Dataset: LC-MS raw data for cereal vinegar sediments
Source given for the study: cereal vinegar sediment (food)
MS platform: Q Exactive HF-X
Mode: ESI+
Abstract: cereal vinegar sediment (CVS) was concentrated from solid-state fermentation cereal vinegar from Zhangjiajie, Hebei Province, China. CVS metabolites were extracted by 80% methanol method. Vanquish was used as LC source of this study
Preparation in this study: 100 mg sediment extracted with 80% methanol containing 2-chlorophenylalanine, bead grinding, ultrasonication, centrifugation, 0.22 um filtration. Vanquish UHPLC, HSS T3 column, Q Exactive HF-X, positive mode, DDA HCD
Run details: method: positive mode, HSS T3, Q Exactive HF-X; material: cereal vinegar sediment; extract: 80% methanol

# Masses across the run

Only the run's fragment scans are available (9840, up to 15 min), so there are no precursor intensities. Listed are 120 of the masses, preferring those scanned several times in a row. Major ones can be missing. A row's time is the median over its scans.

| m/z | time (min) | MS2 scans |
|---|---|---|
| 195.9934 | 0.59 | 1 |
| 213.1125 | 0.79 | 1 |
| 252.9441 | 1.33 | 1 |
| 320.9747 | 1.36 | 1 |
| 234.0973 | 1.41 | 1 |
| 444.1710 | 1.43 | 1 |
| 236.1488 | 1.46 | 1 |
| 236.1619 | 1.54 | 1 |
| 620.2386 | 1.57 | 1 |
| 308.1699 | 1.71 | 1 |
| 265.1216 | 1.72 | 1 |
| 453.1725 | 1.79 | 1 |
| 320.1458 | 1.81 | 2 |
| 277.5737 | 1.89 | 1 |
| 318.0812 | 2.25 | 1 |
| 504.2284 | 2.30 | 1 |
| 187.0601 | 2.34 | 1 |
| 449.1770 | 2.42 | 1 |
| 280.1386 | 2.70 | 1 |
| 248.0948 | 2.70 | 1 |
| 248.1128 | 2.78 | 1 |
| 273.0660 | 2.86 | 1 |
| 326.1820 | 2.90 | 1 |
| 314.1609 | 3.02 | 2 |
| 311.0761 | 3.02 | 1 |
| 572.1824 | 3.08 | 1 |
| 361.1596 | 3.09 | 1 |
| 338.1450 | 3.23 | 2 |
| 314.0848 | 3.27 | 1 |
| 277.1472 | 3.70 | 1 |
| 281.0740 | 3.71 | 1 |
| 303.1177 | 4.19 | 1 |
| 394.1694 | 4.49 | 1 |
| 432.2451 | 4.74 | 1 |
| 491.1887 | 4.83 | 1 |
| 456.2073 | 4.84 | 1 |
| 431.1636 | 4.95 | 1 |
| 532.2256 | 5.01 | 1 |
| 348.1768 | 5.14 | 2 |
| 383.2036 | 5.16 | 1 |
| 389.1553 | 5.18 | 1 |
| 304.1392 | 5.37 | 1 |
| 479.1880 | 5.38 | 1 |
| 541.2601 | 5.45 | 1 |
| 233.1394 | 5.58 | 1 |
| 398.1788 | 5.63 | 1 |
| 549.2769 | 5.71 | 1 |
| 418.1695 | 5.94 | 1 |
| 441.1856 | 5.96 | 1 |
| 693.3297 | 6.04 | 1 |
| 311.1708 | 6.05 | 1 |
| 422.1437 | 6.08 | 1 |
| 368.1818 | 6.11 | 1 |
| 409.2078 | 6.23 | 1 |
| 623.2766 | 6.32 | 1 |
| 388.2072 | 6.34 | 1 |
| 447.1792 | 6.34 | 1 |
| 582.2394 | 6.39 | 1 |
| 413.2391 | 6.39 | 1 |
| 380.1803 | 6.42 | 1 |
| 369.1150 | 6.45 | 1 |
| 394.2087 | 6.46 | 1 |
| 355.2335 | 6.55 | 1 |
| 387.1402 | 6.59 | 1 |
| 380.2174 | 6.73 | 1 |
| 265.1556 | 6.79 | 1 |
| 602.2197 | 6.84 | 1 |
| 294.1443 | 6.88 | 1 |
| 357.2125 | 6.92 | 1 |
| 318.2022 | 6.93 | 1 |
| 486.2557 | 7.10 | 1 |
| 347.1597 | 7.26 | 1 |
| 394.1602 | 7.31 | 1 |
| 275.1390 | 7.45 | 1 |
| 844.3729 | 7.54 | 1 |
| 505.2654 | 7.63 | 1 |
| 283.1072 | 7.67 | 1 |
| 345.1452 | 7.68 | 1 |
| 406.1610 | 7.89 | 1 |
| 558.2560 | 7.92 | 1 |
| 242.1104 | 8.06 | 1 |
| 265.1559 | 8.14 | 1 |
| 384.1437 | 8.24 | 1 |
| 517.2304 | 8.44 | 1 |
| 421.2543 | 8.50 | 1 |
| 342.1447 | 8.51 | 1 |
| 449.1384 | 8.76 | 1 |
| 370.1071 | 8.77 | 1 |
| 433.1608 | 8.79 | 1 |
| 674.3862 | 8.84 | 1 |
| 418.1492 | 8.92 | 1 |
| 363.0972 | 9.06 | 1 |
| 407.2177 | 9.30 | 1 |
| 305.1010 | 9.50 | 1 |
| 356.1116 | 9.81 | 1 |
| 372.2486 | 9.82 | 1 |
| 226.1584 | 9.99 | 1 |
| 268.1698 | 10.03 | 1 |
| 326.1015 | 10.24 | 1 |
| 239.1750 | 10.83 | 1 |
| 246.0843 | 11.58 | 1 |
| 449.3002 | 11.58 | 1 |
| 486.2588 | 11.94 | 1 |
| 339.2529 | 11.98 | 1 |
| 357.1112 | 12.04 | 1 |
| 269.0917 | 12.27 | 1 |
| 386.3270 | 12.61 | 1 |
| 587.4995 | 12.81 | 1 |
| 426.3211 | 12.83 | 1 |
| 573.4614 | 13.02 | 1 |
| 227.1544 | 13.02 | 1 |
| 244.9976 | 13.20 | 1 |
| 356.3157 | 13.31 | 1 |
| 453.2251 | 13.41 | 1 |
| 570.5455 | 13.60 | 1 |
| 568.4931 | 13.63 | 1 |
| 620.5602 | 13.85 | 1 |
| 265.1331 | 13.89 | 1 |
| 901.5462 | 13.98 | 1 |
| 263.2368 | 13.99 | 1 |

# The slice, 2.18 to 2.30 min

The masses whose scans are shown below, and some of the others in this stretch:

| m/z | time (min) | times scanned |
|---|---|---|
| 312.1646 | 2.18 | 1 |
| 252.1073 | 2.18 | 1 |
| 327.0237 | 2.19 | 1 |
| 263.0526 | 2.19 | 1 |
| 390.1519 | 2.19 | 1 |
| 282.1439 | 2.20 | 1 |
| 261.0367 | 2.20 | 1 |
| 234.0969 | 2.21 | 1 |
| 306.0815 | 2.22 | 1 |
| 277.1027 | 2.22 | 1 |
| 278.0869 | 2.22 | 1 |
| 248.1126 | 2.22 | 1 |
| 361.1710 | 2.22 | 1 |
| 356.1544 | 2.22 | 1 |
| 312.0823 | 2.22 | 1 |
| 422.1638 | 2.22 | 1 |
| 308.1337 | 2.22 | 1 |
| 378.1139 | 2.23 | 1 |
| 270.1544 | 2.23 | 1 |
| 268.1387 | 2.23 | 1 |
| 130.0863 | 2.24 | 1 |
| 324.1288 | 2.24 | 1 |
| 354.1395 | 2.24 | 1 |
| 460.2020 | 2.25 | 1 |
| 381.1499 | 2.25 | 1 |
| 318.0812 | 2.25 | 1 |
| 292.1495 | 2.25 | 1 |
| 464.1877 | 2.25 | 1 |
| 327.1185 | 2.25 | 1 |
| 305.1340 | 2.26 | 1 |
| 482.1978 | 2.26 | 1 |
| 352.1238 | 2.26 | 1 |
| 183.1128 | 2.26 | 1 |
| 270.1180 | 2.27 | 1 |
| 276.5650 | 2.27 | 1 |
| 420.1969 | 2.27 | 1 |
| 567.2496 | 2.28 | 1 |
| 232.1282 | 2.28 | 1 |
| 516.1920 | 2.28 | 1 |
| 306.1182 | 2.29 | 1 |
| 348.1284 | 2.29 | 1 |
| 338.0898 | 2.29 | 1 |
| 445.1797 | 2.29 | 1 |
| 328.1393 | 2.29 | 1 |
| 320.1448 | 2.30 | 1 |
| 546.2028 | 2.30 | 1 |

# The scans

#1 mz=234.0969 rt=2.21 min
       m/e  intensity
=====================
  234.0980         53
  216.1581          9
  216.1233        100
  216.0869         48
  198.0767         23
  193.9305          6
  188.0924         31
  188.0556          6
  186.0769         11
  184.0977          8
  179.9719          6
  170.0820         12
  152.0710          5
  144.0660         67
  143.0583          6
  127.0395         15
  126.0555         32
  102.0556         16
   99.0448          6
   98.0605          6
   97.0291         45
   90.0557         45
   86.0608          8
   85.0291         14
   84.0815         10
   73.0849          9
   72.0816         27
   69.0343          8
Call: The ion is C9H16NO6+.
Assigned peaks:
  m/z 69.0343 C4H5O+
  m/z 72.0816 C4H10N+
  m/z 84.0815 C5H10N+
  m/z 85.0291 C4H5O2+
  m/z 86.0608 C4H8NO+
  m/z 90.0557 C3H8NO2+
  m/z 97.0291 C5H5O2+
  m/z 98.0605 C5H8NO+
  m/z 99.0448 C5H7O2+
  m/z 102.0556 C4H8NO2+
  m/z 126.0555 C6H8NO2+
  m/z 127.0395 C6H7O3+
  m/z 144.0660 C6H10NO3+
  m/z 152.0710 C8H10NO2+
  m/z 170.0820 C8H12NO3+
  m/z 186.0769 C8H12NO4+
  m/z 188.0556 C7H10NO5+
  m/z 188.0924 C8H14NO4+
  m/z 198.0767 C9H12NO4+
  m/z 216.0869 C9H14NO5+
  m/z 234.0980 C9H16NO6+ (precursor)

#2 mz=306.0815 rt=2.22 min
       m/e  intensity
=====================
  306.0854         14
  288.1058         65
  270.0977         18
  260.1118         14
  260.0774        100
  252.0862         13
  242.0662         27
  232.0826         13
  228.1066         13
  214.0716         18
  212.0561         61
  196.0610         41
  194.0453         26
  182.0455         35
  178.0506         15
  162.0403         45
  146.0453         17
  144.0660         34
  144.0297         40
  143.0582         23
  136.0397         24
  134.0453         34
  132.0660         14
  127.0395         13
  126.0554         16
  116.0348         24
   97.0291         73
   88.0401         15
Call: Tentative composition C11H16NO9+.
Assigned peaks:
  m/z 88.0401 C3H6NO2+
  m/z 97.0291 C5H5O2+
  m/z 116.0348 C4H6NO3+
  m/z 126.0554 C6H8NO2+
  m/z 127.0395 C6H7O3+
  m/z 132.0660 C5H10NO3+
  m/z 134.0453 C4H8NO4+
  m/z 136.0397 C7H6NO2+
  m/z 144.0297 C5H6NO4+
  m/z 144.0660 C6H10NO3+
  m/z 146.0453 C5H8NO4+
  m/z 162.0403 C5H8NO5+
  m/z 178.0506 C9H8NO3+
  m/z 182.0455 C8H8NO4+
  m/z 194.0453 C9H8NO4+
  m/z 196.0610 C9H10NO4+
  m/z 212.0561 C9H10NO5+
  m/z 214.0716 C9H12NO5+
  m/z 232.0826 C9H14NO6+
  m/z 242.0662 C10H12NO6+
  m/z 260.0774 C10H14NO7+
  m/z 306.0854 C11H16NO9+ (precursor)

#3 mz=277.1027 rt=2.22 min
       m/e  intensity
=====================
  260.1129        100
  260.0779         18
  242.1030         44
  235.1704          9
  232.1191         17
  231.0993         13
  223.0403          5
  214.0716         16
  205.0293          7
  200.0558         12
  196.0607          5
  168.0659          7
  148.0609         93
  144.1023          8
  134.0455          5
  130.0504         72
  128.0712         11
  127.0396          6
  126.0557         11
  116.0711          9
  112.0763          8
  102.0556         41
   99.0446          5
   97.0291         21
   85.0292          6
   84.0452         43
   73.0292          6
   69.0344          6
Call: The ion is C10H17N2O7+. Likely class: Carboxylic acids and derivatives.
Assigned peaks:
  m/z 69.0344 C4H5O+
  m/z 73.0292 C3H5O2+
  m/z 84.0452 C4H6NO+
  m/z 85.0292 C4H5O2+
  m/z 97.0291 C5H5O2+
  m/z 99.0446 C5H7O2+
  m/z 102.0556 C4H8NO2+
  m/z 112.0763 C6H10NO+
  m/z 116.0711 C5H10NO2+
  m/z 126.0557 C6H8NO2+
  m/z 127.0396 C6H7O3+
  m/z 128.0712 C6H10NO2+
  m/z 130.0504 C5H8NO3+
  m/z 134.0455 C4H8NO4+
  m/z 144.1023 C7H14NO2+
  m/z 148.0609 C5H10NO4+
  m/z 168.0659 C8H10NO3+
  m/z 196.0607 C9H10NO4+
  m/z 200.0558 C8H10NO5+
  m/z 214.0716 C9H12NO5+
  m/z 231.0993 C9H15N2O5+
  m/z 260.0779 C10H14NO7+

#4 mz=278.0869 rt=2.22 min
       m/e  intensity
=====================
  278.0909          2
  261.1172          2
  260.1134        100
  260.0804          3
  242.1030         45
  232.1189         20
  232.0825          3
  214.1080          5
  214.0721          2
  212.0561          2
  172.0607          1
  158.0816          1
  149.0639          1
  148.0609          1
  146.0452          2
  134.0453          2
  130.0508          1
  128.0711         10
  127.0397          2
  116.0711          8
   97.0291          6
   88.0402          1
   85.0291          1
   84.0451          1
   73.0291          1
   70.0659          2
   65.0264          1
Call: Tentative composition C10H16NO8+. Some main peaks are unassigned, so the spectrum may be mixed.

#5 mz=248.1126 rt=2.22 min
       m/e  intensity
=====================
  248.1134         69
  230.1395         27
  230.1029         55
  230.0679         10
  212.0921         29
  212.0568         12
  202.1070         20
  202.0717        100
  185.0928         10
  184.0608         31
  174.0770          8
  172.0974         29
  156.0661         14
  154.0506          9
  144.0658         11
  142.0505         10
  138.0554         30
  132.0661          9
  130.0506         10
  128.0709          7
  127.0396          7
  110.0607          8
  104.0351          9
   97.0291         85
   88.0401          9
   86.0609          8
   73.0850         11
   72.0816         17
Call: C10H18NO6+; most likely C10H17NO6 as [M+H]+. No structure assigned.
Assigned peaks:
  m/z 72.0816 C4H10N+
  m/z 86.0609 C4H8NO+
  m/z 88.0401 C3H6NO2+
  m/z 97.0291 C5H5O2+
  m/z 104.0351 C3H6NO3+
  m/z 110.0607 C6H8NO+
  m/z 127.0396 C6H7O3+
  m/z 128.0709 C6H10NO2+
  m/z 130.0506 C5H8NO3+
  m/z 132.0661 C5H10NO3+
  m/z 138.0554 C7H8NO2+
  m/z 142.0505 C6H8NO3+
  m/z 144.0658 C6H10NO3+
  m/z 154.0506 C7H8NO3+
  m/z 156.0661 C7H10NO3+
  m/z 172.0974 C8H14NO3+
  m/z 174.0770 C7H12NO4+
  m/z 184.0608 C8H10NO4+
  m/z 202.0717 C8H12NO5+
  m/z 212.0921 C10H14NO4+
  m/z 230.1029 C10H16NO5+
  m/z 248.1134 C10H18NO6+ (precursor)

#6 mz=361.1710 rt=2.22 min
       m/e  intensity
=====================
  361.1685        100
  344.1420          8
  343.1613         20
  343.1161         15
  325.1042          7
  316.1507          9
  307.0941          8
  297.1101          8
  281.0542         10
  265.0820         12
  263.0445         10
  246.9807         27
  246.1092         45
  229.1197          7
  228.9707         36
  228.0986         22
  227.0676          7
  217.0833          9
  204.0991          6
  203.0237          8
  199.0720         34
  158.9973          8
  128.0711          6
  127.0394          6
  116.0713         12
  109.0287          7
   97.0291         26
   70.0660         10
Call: Losses from the precursor: H2O to 343.1613, CH3NO to 316.1507. Small ions: 128.0711 C6H10NO2+, 127.0394 C6H7O3+, 116.0713 C5H10NO2+, 109.0287 C6H5O2+, 97.0291 C5H5O2+. No formula scored well. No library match.

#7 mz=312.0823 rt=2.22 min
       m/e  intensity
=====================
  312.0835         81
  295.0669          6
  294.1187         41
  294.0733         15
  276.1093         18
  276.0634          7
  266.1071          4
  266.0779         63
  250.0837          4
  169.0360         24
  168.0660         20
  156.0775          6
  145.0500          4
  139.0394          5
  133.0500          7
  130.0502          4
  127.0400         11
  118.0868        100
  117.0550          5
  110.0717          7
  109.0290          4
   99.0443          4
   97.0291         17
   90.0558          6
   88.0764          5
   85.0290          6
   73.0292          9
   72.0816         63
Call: C12H14N3O7+ fits the precursor's mass; [M+H]+ of C12H13N3O7. Structure not assigned.
Assigned peaks:
  m/z 72.0816 C4H10N+
  m/z 73.0292 C3H5O2+
  m/z 85.0290 C4H5O2+
  m/z 88.0764 C4H10NO+
  m/z 90.0558 C3H8NO2+
  m/z 97.0291 C5H5O2+
  m/z 99.0443 C5H7O2+
  m/z 109.0290 C6H5O2+
  m/z 110.0717 C5H8N3+
  m/z 117.0550 C5H9O3+
  m/z 127.0400 C6H7O3+
  m/z 130.0502 C5H8NO3+
  m/z 133.0500 C5H9O4+
  m/z 139.0394 C7H7O3+
  m/z 145.0500 C6H9O4+
  m/z 156.0775 C6H10N3O2+
  m/z 168.0660 C8H10NO3+
  m/z 169.0360 C4H9O7+
  m/z 250.0837 C11H12N3O4+
  m/z 266.0779 C11H12N3O5+
  m/z 276.0634 C12H10N3O5+
  m/z 294.0733 C12H12N3O6+
  m/z 312.0835 C12H14N3O7+ (precursor)

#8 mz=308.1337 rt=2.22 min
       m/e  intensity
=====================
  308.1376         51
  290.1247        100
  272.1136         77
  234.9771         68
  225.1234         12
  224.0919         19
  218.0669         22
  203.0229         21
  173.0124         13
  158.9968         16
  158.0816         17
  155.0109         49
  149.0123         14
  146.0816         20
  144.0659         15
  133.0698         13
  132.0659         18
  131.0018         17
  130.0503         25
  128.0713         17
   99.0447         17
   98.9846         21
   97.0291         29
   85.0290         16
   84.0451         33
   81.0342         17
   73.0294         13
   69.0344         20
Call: Losses from the precursor: H2O to 290.1247, 2 H2O to 272.1136, C6H10O5 to 146.0816, C6H12O6 to 128.0713. Small ions: 158.0816 C7H12NO3+, 146.0816 C6H12NO3+, 144.0659 C6H10NO3+, 132.0659 C5H10NO3+, 130.0503 C5H8NO3+, 128.0713 C6H10NO2+, 99.0447 C5H7O2+, 97.0291 C5H5O2+, 85.0290 C4H5O2+, 84.0451 C4H6NO+, 81.0342 C5H5O+, 69.0344 C4H5O+. Often a marker: 84.0451 (glutamate or glutamine fragment); isomers are possible. No formula scored well. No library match.

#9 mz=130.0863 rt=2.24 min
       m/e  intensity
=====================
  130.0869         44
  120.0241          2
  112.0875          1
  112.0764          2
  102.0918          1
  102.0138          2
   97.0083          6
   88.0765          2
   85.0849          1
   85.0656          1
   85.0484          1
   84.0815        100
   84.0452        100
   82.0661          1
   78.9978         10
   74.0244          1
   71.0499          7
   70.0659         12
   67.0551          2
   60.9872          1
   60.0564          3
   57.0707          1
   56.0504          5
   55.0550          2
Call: The ion is C6H12NO2+. Likely class: Carboxylic acids and derivatives.
Assigned peaks:
  m/z 56.0504 C3H6N+
  m/z 70.0659 C4H8N+
  m/z 71.0499 C4H7O+
  m/z 84.0452 C4H6NO+
  m/z 84.0815 C5H10N+
  m/z 130.0869 C6H12NO2+ (precursor)

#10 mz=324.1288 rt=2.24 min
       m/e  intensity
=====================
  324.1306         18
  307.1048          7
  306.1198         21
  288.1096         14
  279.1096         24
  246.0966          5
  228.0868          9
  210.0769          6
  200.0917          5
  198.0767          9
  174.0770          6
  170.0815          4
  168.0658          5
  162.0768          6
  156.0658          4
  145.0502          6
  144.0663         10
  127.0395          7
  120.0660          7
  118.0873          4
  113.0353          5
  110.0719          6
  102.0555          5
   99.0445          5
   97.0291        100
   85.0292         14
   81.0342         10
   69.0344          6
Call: The ion is C12H22NO9+.
Assigned peaks:
  m/z 69.0344 C4H5O+
  m/z 81.0342 C5H5O+
  m/z 85.0292 C4H5O2+
  m/z 97.0291 C5H5O2+
  m/z 99.0445 C5H7O2+
  m/z 102.0555 C4H8NO2+
  m/z 118.0873 C5H12NO2+
  m/z 120.0660 C4H10NO3+
  m/z 127.0395 C6H7O3+
  m/z 144.0663 C6H10NO3+
  m/z 145.0502 C6H9O4+
  m/z 156.0658 C7H10NO3+
  m/z 162.0768 C6H12NO4+
  m/z 168.0658 C8H10NO3+
  m/z 170.0815 C8H12NO3+
  m/z 174.0770 C7H12NO4+
  m/z 198.0767 C9H12NO4+
  m/z 200.0917 C9H14NO4+
  m/z 210.0769 C10H12NO4+
  m/z 228.0868 C10H14NO5+
  m/z 279.1096 C11H19O8+
  m/z 288.1096 C12H18NO7+
  m/z 306.1198 C12H20NO8+
  m/z 307.1048 C12H19O9+
  m/z 324.1306 C12H22NO9+ (precursor)

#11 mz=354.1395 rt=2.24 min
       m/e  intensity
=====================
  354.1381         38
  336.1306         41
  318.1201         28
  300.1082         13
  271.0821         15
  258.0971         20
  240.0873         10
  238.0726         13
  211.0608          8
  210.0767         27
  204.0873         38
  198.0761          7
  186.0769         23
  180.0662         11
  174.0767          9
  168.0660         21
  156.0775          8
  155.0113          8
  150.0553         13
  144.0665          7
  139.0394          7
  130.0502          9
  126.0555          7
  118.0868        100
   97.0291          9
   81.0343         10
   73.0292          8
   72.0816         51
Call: C13H24NO10+; most likely C13H23NO10 as [M+H]+. No structure assigned.
Assigned peaks:
  m/z 72.0816 C4H10N+
  m/z 73.0292 C3H5O2+
  m/z 81.0343 C5H5O+
  m/z 97.0291 C5H5O2+
  m/z 118.0868 C5H12NO2+
  m/z 126.0555 C6H8NO2+
  m/z 130.0502 C5H8NO3+
  m/z 139.0394 C7H7O3+
  m/z 144.0665 C6H10NO3+
  m/z 150.0553 C8H8NO2+
  m/z 168.0660 C8H10NO3+
  m/z 174.0767 C7H12NO4+
  m/z 180.0662 C9H10NO3+
  m/z 186.0769 C8H12NO4+
  m/z 204.0873 C8H14NO5+
  m/z 210.0767 C10H12NO4+
  m/z 211.0608 C10H11O5+
  m/z 238.0726 C11H12NO5+
  m/z 240.0873 C11H14NO5+
  m/z 271.0821 C12H15O7+
  m/z 300.1082 C13H18NO7+
  m/z 318.1201 C13H20NO8+
  m/z 336.1306 C13H22NO9+
  m/z 354.1381 C13H24NO10+ (precursor)

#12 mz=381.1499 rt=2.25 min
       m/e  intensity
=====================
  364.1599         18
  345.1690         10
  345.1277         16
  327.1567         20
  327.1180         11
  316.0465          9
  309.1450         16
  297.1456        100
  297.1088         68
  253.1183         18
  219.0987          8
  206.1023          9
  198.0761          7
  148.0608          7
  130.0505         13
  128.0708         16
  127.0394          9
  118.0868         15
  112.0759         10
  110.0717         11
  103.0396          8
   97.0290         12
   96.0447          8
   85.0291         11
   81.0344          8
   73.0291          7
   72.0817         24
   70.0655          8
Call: Tentative composition C14H25N2O10+. This scan alone may not settle the call.

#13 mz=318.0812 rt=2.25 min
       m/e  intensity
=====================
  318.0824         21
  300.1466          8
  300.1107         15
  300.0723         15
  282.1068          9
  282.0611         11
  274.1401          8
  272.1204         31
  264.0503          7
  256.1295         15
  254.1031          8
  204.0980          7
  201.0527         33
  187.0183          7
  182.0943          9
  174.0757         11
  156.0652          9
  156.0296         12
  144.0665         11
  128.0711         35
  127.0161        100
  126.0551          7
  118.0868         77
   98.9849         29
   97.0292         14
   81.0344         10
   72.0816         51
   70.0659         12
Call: Losses from the precursor: H2O to 300.0723, 2 H2O to 282.0611, C6H10O5 to 156.0296. Small ions: 144.0665 C6H10NO3+, 128.0711 C6H10NO2+, 126.0551 C6H8NO2+, 118.0868 C5H12NO2+, 97.0292 C5H5O2+, 81.0344 C5H5O+, 72.0816 C4H10N+, 70.0659 C4H8N+. No formula scored well. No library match.

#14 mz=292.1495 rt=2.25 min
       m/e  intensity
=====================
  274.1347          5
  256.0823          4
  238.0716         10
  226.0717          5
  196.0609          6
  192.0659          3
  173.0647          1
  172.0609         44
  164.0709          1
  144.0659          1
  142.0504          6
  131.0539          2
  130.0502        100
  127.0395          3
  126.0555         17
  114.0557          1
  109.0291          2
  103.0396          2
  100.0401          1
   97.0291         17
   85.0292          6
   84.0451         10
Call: Small ions: 142.0504 C6H8NO3+, 130.0502 C5H8NO3+, 126.0555 C6H8NO2+, 97.0291 C5H5O2+, 85.0292 C4H5O2+, 84.0451 C4H6NO+. No formula scored well. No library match.

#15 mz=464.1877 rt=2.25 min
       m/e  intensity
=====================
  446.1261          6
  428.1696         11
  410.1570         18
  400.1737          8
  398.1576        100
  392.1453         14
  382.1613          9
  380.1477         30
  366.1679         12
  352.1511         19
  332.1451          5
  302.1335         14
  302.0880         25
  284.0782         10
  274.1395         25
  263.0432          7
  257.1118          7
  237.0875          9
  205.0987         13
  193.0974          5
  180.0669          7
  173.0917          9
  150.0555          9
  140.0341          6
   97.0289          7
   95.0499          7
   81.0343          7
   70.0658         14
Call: Losses from the precursor: 2 H2O to 428.1696, 3 H2O to 410.1570. Small ions: 97.0289 C5H5O2+, 95.0499 C6H7O+, 81.0343 C5H5O+, 70.0658 C4H8N+. No formula scored well. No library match.

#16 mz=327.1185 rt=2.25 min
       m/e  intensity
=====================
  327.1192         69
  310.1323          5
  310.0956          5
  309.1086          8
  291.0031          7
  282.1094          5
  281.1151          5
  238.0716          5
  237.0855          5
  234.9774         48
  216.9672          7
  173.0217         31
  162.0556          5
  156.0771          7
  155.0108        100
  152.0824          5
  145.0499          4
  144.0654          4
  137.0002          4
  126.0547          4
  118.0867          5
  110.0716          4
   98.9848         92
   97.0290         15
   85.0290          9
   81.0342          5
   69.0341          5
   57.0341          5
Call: Tentative composition C14H19N2O7+. Another ion of the same compound would help confirm this. Some main peaks are unassigned, so the spectrum may be mixed.

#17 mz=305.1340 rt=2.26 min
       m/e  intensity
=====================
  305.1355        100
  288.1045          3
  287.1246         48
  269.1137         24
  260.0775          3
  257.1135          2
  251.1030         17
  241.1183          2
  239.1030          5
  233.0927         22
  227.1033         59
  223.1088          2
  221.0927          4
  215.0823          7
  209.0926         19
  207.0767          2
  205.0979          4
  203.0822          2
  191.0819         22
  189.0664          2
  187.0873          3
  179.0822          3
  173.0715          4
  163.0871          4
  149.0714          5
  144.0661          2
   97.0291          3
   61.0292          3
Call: The ion is C12H21N2O7+. Likely class: Diazines.
Assigned peaks:
  m/z 61.0292 C2H5O2+
  m/z 97.0291 C5H5O2+
  m/z 149.0714 C8H9N2O+
  m/z 163.0871 C9H11N2O+
  m/z 173.0715 C10H9N2O+
  m/z 179.0822 C9H11N2O2+
  m/z 187.0873 C11H11N2O+
  m/z 191.0819 C10H11N2O2+
  m/z 205.0979 C11H13N2O2+
  m/z 209.0926 C10H13N2O3+
  m/z 215.0823 C12H11N2O2+
  m/z 221.0927 C11H13N2O3+
  m/z 227.1033 C10H15N2O4+
  m/z 233.0927 C12H13N2O3+
  m/z 239.1030 C11H15N2O4+
  m/z 251.1030 C12H15N2O4+
  m/z 260.0775 C10H14NO7+
  m/z 269.1137 C12H17N2O5+
  m/z 287.1246 C12H19N2O6+
  m/z 305.1355 C12H21N2O7+ (precursor)

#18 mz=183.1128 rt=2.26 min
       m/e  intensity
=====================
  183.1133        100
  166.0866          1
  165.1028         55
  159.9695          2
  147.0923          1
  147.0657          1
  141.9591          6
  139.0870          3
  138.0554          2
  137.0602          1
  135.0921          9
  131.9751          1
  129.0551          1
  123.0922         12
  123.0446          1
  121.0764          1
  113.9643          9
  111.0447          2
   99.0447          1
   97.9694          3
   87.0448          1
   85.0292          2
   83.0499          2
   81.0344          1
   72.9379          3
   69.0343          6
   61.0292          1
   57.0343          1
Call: C9H15N2O2+; most likely C9H14N2O2 as [M+H]+. No structure assigned.
Assigned peaks:
  m/z 69.0343 C4H5O+
  m/z 123.0922 C7H11N2+
  m/z 135.0921 C8H11N2+
  m/z 139.0870 C7H11N2O+
  m/z 165.1028 C9H13N2O+
  m/z 183.1133 C9H15N2O2+ (precursor)

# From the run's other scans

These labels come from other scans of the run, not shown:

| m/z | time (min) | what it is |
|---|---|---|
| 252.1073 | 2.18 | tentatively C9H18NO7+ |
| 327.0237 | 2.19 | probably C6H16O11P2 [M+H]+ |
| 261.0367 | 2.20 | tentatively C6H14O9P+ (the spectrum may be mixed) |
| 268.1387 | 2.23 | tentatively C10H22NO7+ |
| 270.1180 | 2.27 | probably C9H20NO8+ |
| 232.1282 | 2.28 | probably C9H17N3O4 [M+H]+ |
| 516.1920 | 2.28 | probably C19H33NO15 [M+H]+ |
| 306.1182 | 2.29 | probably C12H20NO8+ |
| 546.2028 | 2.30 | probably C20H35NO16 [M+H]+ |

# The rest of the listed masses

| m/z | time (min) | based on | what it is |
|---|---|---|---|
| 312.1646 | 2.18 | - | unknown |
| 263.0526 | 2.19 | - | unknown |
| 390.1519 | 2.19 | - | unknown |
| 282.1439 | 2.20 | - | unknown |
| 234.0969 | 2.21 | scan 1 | C9H16NO6+ |
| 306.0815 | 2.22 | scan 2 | tentatively C11H16NO9+ |
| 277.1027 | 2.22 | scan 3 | C10H17N2O7+ |
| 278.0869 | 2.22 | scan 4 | tentatively C10H16NO8+ (the spectrum may be mixed) |
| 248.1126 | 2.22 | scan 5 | probably C10H17NO6 [M+H]+ |
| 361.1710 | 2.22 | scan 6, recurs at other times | unknown (perhaps background, or a peak's tail) |
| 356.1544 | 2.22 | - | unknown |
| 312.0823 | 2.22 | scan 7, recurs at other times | probably C12H13N3O7 [M+H]+ (perhaps background, or a peak's tail) |
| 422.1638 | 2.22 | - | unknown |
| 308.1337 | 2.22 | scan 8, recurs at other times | unknown (perhaps background, or a peak's tail) |
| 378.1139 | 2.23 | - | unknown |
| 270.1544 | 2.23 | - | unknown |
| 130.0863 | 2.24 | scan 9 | C6H12NO2+ |
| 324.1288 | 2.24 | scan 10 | C12H22NO9+ |
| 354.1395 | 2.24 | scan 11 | probably C13H23NO10 [M+H]+ |
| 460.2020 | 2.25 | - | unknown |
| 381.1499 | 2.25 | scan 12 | tentatively C14H25N2O10+ |
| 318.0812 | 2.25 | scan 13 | unknown |
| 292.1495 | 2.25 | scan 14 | unknown |
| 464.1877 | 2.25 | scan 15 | unknown |
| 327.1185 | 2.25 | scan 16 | tentatively C14H19N2O7+ (the spectrum may be mixed) |
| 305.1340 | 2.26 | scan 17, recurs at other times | C12H21N2O7+ (perhaps background, or a peak's tail) |
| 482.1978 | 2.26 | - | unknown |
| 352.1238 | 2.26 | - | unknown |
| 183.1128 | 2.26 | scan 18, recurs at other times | probably C9H14N2O2 [M+H]+ (perhaps background, or a peak's tail) |
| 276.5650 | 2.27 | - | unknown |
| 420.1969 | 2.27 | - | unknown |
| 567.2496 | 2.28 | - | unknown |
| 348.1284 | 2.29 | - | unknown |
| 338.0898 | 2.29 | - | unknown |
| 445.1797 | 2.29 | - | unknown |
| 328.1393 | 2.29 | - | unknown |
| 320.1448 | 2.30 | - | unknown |